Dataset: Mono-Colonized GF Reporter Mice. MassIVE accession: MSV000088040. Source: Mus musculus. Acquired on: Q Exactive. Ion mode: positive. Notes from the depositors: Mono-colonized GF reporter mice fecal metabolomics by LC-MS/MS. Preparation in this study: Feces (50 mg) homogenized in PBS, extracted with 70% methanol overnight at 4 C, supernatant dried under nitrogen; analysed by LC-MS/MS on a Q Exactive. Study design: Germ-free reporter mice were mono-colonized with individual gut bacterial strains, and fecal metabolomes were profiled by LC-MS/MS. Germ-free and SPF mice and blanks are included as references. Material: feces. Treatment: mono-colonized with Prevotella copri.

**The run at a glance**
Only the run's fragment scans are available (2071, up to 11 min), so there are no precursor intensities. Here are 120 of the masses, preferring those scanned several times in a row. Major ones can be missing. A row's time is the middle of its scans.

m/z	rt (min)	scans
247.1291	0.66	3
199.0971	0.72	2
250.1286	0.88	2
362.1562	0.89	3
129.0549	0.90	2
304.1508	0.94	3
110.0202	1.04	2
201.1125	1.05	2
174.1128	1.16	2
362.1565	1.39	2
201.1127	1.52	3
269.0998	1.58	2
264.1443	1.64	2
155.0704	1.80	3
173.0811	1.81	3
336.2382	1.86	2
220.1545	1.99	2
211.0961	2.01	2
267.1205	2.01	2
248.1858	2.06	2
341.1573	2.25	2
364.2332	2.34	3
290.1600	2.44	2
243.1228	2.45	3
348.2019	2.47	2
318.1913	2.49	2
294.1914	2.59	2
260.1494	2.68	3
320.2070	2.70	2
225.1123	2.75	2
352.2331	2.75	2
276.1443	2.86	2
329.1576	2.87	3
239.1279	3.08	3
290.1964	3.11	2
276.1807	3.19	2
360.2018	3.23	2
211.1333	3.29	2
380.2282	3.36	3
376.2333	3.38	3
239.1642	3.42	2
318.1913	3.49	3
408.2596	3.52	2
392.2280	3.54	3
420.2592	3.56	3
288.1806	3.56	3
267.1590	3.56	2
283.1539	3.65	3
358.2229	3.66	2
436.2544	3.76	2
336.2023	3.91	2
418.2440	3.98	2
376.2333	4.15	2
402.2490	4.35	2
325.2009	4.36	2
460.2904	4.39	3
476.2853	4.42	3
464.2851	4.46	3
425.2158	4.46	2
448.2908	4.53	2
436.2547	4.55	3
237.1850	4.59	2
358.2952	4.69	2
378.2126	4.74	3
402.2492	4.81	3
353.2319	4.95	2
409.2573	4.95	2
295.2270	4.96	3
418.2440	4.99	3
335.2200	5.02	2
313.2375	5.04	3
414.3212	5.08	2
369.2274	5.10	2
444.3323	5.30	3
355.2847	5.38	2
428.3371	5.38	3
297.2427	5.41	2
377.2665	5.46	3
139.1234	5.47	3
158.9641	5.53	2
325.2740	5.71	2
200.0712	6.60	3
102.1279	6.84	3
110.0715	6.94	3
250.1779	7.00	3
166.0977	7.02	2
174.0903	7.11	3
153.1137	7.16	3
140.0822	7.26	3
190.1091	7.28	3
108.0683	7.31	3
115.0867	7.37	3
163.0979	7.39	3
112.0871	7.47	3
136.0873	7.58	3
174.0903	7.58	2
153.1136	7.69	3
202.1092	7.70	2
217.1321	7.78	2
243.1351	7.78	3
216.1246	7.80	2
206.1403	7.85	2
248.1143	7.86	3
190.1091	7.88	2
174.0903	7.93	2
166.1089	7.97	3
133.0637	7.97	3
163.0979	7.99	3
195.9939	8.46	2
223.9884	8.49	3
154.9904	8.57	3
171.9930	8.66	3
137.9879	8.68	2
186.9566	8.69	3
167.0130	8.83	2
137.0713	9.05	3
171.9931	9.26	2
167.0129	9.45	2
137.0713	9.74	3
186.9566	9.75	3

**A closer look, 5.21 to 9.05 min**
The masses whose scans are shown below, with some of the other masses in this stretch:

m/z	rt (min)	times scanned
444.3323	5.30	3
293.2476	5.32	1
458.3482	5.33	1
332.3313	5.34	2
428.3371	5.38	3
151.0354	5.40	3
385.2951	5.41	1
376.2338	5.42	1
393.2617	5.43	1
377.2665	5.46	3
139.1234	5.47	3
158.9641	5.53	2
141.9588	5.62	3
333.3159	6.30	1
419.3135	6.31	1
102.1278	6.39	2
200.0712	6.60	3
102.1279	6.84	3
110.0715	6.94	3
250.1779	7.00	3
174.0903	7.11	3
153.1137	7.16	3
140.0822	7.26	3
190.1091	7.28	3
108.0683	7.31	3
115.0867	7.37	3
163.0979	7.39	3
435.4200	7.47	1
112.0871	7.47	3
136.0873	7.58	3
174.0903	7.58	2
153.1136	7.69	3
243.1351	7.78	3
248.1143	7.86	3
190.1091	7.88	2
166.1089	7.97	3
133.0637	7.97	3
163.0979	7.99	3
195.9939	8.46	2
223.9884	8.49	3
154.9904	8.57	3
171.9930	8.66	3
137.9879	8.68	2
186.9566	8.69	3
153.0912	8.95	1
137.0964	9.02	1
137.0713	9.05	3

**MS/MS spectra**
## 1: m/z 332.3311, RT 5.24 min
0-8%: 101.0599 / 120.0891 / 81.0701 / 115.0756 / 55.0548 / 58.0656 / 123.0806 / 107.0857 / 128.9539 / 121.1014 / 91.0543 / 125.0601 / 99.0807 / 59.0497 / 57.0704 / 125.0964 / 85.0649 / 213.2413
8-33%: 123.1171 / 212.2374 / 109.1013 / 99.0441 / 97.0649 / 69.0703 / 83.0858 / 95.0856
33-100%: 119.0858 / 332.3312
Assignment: [M]+ of C23H42N; a weak lead is dodecyl-[(4-ethylphenyl)methyl]-dimethylazanium, CCCCCCCCCCCC[N+](C)(C)Cc1ccc(CC)cc1 or something close to it. Estimated probability 0.51.
Assigned peaks:
55.0548 C4H7+
58.0656 C3H8N+
69.0703 C5H9+
81.0701 C6H9+
83.0858 C6H11+
91.0543 C7H7+
95.0856 C7H11+
107.0857 C8H11+
109.1013 C8H13+
119.0858 C9H11+
123.1171 C9H15+
212.2374 C14H30N+ loss of C9H12
332.3312 C23H42N+ precursor
Possible structures for C23H42N [M]+ (probability):
dodecyl-[(4-ethylphenyl)methyl]-dimethylazanium, CCCCCCCCCCCC[N+](C)(C)Cc1ccc(CC)cc1, p=0.35
other, p=0.65

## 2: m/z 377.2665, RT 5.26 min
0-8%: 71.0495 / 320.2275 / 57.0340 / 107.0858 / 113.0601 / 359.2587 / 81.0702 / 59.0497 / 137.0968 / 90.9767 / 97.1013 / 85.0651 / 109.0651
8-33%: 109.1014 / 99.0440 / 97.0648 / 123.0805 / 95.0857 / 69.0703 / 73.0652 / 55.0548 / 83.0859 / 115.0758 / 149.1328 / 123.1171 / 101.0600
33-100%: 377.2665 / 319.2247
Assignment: Best ion formula, uncertain: C21H38NaO4+. A better scan would help confirm this. Estimated probability 0.70.
Assigned peaks:
55.0548 C4H7+
57.0340 C3H5O+
59.0497 C3H7O+
69.0703 C5H9+
71.0495 C4H7O+
73.0652 C4H9O+
81.0702 C6H9+
83.0859 C6H11+
85.0651 C5H9O+
95.0857 C7H11+
97.0648 C6H9O+
97.1013 C7H13+
99.0440 C5H7O2+
101.0600 C5H9O2+
107.0858 C8H11+
109.0651 C7H9O+
109.1014 C8H13+
113.0601 C6H9O2+
115.0758 C6H11O2+
123.1171 C9H15+
149.1328 C11H17+
319.2247 C18H32NaO3+ loss of C3H6O
377.2665 C21H38NaO4+ precursor

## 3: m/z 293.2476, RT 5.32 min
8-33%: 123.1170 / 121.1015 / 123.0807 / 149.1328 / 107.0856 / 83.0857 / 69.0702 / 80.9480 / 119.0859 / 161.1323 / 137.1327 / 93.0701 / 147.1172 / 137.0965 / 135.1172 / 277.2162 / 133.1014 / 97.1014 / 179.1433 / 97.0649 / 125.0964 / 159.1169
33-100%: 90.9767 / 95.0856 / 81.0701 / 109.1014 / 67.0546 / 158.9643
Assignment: Ion formula C19H33O2+; adduct and structure open. Estimated probability 1.00.
Assigned peaks:
67.0546 C5H7+
69.0702 C5H9+
81.0701 C6H9+
83.0857 C6H11+
93.0701 C7H9+
95.0856 C7H11+ loss of C12H22O2
97.0649 C6H9O+ loss of C13H24O
97.1014 C7H13+ loss of C12H20O2
107.0856 C8H11+ loss of C11H22O2
109.1014 C8H13+ loss of C11H20O2
119.0859 C9H11+ loss of C10H22O2
123.1170 C9H15+ loss of C10H18O2
125.0964 C8H13O+ loss of C11H20O
133.1014 C10H13+ loss of C9H20O2
135.1172 C10H15+ loss of C9H18O2
137.1327 C10H17+ loss of C9H16O2
147.1172 C11H15+ loss of C8H18O2
149.1328 C11H17+ loss of C8H16O2
159.1169 C12H15+
161.1323 C12H17+ loss of C7H16O2
179.1433 C12H19O+ loss of C7H14O
277.2162 C18H29O2+ loss of CH4

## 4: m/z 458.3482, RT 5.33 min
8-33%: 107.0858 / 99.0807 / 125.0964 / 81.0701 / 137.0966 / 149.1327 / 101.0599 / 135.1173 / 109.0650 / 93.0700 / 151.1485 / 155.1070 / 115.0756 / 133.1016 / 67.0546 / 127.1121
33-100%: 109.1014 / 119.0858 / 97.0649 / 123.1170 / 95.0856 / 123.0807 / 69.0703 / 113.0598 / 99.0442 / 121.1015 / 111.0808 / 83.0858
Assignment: Ion C25H48NO6+, likely [M+NH4]+ of C25H44O6; structure open. Estimated probability 0.87.
Assigned peaks:
67.0546 C5H7+
69.0703 C5H9+
81.0701 C6H9+
83.0858 C6H11+
93.0700 C7H9+
95.0856 C7H11+
97.0649 C6H9O+
99.0442 C5H7O2+
99.0807 C6H11O+
101.0599 C5H9O2+
107.0858 C8H11+
109.0650 C7H9O+
109.1014 C8H13+
111.0808 C7H11O+
113.0598 C6H9O2+
115.0756 C6H11O2+
119.0858 C9H11+
123.1170 C9H15+
125.0964 C8H13O+
127.1121 C8H15O+
133.1016 C10H13+
135.1173 C10H15+
149.1327 C11H17+
151.1485 C11H19+
155.1070 C9H15O2+

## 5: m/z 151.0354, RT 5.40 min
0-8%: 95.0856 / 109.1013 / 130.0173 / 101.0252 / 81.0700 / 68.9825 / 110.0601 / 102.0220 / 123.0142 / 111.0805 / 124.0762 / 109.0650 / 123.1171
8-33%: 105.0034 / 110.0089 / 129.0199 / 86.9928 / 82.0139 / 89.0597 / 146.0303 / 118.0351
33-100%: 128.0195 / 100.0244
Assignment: Reads as magnesium adduct ion (MgC5H7N2O2+). Estimated probability 0.79.

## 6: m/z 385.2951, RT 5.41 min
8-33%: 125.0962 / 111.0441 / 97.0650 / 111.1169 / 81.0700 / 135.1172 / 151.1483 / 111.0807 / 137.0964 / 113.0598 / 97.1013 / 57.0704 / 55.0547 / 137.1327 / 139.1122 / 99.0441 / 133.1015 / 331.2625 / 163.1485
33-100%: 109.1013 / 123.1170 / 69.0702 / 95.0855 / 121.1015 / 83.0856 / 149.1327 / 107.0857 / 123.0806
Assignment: Ion C22H41O5+, likely [M+H]+ of C22H40O5; structure open. Estimated probability 0.86.
Assigned peaks:
55.0547 C4H7+
57.0704 C4H9+
69.0702 C5H9+
81.0700 C6H9+
83.0856 C6H11+
95.0855 C7H11+
97.0650 C6H9O+
97.1013 C7H13+
99.0441 C5H7O2+
107.0857 C8H11+
109.1013 C8H13+
111.0441 C6H7O2+
111.0807 C7H11O+
111.1169 C8H15+
113.0598 C6H9O2+
123.1170 C9H15+
125.0962 C8H13O+
133.1015 C10H13+
135.1172 C10H15+
137.1327 C10H17+
139.1122 C9H15O+
149.1327 C11H17+
151.1483 C11H19+
163.1485 C12H19+
331.2625 C22H35O2+ loss of 3 H2O

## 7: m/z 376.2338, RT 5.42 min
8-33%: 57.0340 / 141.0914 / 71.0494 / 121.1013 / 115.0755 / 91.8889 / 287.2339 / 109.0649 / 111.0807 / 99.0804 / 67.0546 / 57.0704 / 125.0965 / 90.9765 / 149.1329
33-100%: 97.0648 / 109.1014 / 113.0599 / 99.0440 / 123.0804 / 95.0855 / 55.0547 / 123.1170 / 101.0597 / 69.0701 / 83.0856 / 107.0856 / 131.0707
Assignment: Best ion formula, uncertain: C18H34NO7+. A better scan would help confirm this. Estimated probability 0.74.
Assigned peaks:
55.0547 C4H7+
57.0340 C3H5O+
57.0704 C4H9+
67.0546 C5H7+
69.0701 C5H9+
71.0494 C4H7O+
83.0856 C6H11+
95.0855 C7H11+
97.0648 C6H9O+
99.0440 C5H7O2+
99.0804 C6H11O+
101.0597 C5H9O2+
107.0856 C8H11+
109.0649 C7H9O+
109.1014 C8H13+
111.0807 C7H11O+
113.0599 C6H9O2+
115.0755 C6H11O2+
123.1170 C9H15+
125.0965 C8H13O+
131.0707 C6H11O3+
141.0914 C8H13O2+
149.1329 C11H17+

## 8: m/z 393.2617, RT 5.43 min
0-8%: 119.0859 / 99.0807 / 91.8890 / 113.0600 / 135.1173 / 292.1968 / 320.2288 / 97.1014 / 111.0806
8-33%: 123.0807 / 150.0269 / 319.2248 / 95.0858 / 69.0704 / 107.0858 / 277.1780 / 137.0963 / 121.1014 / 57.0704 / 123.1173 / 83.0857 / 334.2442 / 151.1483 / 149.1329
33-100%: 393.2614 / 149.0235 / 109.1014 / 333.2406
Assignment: Ion C21H38NaO5+, likely [M+Na]+ of C21H38O5; structure open. Estimated probability 0.86.
Assigned peaks:
57.0704 C4H9+
69.0704 C5H9+
83.0857 C6H11+
95.0858 C7H11+
97.1014 C7H13+
99.0807 C6H11O+
107.0858 C8H11+
109.1014 C8H13+
111.0806 C7H11O+
113.0600 C6H9O2+
119.0859 C9H11+
123.1173 C9H15+
135.1173 C10H15+
149.1329 C11H17+
151.1483 C11H19+
277.1780 C15H26NaO3+ loss of C6H12O2
319.2248 C18H32NaO3+ loss of C3H6O2
333.2406 C19H34NaO3+ loss of C2H4O2
393.2614 C21H38NaO5+ precursor

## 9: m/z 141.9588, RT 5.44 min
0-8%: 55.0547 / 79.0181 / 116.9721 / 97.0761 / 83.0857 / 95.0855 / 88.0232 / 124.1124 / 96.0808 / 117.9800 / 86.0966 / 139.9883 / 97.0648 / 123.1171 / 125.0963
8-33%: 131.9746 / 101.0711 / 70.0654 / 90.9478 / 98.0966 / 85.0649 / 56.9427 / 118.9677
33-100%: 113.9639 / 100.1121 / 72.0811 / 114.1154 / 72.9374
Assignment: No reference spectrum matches. Formula: undetermined. Precursor loses CO to 113.9639.

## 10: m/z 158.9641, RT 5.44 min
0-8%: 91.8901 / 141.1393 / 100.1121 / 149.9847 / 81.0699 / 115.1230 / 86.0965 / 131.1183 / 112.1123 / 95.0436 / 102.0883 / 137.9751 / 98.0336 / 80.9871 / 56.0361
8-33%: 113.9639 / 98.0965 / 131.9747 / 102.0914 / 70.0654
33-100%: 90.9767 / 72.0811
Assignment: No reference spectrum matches. Formula: undetermined.

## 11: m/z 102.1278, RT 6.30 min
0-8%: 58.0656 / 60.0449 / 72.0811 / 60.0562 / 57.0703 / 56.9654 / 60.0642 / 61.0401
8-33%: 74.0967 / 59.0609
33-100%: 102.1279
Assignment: Likely Triethylamine, CCN(CC)CC (C6H15N, [M+H]+). Estimated probability 0.80. Likely class: Organonitrogen compounds.
Assigned peaks:
57.0703 C4H9+ loss of C2H7N
58.0656 C3H8N+ loss of C3H8
72.0811 C4H10N+ loss of C2H6
74.0967 C4H12N+ loss of C2H4
102.1279 C6H16N+ precursor
Possible structures for C6H15N [M+H]+ (probability):
Triethylamine, CCN(CC)CC, p=0.80
other, p=0.20

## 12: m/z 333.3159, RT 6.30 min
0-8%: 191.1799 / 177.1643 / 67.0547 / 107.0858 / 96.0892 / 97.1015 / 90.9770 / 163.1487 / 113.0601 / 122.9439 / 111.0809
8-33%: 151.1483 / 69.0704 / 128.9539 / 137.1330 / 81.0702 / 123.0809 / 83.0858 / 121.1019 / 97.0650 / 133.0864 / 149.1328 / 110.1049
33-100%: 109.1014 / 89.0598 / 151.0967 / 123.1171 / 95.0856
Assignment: Best ion formula, uncertain: C23H41O+. Another ion of the same compound would help confirm this. Estimated probability 0.76.
Assigned peaks:
67.0547 C5H7+
69.0704 C5H9+
81.0702 C6H9+
83.0858 C6H11+
95.0856 C7H11+
97.0650 C6H9O+
97.1015 C7H13+
107.0858 C8H11+
109.1014 C8H13+
111.0809 C7H11O+
123.1171 C9H15+
137.1330 C10H17+ loss of C13H24O
149.1328 C11H17+ loss of C12H24O
151.1483 C11H19+ loss of C12H22O
163.1487 C12H19+ loss of C11H22O
177.1643 C13H21+ loss of C10H20O
191.1799 C14H23+ loss of C9H18O

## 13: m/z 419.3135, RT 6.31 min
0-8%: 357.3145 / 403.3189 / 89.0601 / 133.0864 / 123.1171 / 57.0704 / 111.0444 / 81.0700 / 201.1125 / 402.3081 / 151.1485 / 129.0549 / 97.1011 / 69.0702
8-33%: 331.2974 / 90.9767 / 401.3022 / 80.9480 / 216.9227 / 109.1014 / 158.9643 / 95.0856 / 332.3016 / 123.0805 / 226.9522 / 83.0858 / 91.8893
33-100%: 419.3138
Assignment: Ion C24H44NaO4+, likely [M+Na]+ of C24H44O4; structure open. Estimated probability 0.86.
Assigned peaks:
57.0704 C4H9+
69.0702 C5H9+
81.0700 C6H9+
83.0858 C6H11+
95.0856 C7H11+
97.1011 C7H13+
109.1014 C8H13+
111.0444 C6H7O2+
123.1171 C9H15+
129.0549 C6H9O3+
151.1485 C11H19+
201.1125 C10H17O4+
331.2974 C21H40NaO+ loss of C3H4O3
357.3145 C23H42NaO+ loss of CH2O3
401.3022 C24H42NaO3+ loss of H2O
419.3138 C24H44NaO4+ precursor

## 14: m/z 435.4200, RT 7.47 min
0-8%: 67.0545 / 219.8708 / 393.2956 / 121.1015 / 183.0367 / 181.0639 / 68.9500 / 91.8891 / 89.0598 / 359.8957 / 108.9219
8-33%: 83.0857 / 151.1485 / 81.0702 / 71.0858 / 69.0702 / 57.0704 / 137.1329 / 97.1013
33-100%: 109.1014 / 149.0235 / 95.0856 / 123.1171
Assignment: Ion C29H55O2+, likely [M+H]+ of C29H54O2; structure open. Estimated probability 0.72.
Assigned peaks:
57.0704 C4H9+
67.0545 C5H7+
69.0702 C5H9+
71.0858 C5H11+
81.0702 C6H9+
83.0857 C6H11+
95.0856 C7H11+
97.1013 C7H13+
109.1014 C8H13+
123.1171 C9H15+
137.1329 C10H17+
151.1485 C11H19+

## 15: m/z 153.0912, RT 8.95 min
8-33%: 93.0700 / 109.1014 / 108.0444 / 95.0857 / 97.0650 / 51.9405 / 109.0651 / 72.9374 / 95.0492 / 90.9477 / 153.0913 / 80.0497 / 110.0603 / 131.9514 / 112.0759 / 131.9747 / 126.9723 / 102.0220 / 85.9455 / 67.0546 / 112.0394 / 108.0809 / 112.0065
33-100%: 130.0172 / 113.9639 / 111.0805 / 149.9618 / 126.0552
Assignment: Ion C9H13O2+, likely [M+H]+ of C9H12O2; structure open. Some main peaks are unassigned, so the spectrum may be mixed.

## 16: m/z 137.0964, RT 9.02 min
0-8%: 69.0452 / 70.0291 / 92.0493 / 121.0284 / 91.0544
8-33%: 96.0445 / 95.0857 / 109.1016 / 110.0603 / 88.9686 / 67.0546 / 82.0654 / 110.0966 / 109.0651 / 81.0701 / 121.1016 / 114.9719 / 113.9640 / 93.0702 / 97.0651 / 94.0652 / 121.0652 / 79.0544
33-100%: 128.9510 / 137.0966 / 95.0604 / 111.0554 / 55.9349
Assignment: Best ion formula, uncertain: C9H13O+. Another ion of the same compound would help confirm this.

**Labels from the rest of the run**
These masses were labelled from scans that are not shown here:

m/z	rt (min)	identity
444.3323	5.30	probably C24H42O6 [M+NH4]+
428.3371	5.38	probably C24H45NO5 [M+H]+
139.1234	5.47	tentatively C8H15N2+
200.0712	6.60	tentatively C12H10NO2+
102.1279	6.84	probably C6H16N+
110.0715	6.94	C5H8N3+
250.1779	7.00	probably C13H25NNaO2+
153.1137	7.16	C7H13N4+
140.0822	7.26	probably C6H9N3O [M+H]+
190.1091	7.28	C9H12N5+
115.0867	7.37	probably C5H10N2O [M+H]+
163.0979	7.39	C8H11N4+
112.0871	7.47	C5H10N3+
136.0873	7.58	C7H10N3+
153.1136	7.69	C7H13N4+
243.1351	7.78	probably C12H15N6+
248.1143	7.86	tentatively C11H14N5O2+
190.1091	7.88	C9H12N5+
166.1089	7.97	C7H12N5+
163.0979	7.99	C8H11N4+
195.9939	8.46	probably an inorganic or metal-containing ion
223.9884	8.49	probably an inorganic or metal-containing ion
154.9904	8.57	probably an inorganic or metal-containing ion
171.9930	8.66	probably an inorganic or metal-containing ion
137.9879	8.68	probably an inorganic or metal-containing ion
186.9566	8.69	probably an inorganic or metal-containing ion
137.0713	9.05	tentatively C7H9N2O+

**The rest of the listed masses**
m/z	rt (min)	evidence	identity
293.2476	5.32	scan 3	C19H33O2+
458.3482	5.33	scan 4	probably C25H44O6 [M+NH4]+
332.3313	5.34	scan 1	tentatively dodecyl-[(4-ethylphenyl)methyl]-dimethylazanium or an isomer, C23H42N [M]+, usually a lab contaminant
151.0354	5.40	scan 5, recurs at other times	probably a magnesium adduct ion (perhaps background, or a peak's tail)
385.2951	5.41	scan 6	probably C22H40O5 [M+H]+
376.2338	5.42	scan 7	tentatively C18H34NO7+
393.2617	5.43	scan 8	probably C21H38O5 [M+Na]+
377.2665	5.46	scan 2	tentatively C21H38NaO4+
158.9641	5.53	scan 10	unknown
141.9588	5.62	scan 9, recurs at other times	unknown (perhaps background, or a peak's tail)
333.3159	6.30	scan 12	tentatively C23H41O+
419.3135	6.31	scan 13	probably C24H44O4 [M+Na]+
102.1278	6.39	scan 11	likely Triethylamine, C6H15N [M+H]+, usually a lab contaminant
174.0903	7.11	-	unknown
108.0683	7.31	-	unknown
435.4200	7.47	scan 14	probably C29H54O2 [M+H]+
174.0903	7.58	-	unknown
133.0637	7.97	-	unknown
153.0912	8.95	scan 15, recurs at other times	probably C9H12O2 [M+H]+ (the spectrum may be mixed) (perhaps background, or a peak's tail)
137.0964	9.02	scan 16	tentatively C9H13O+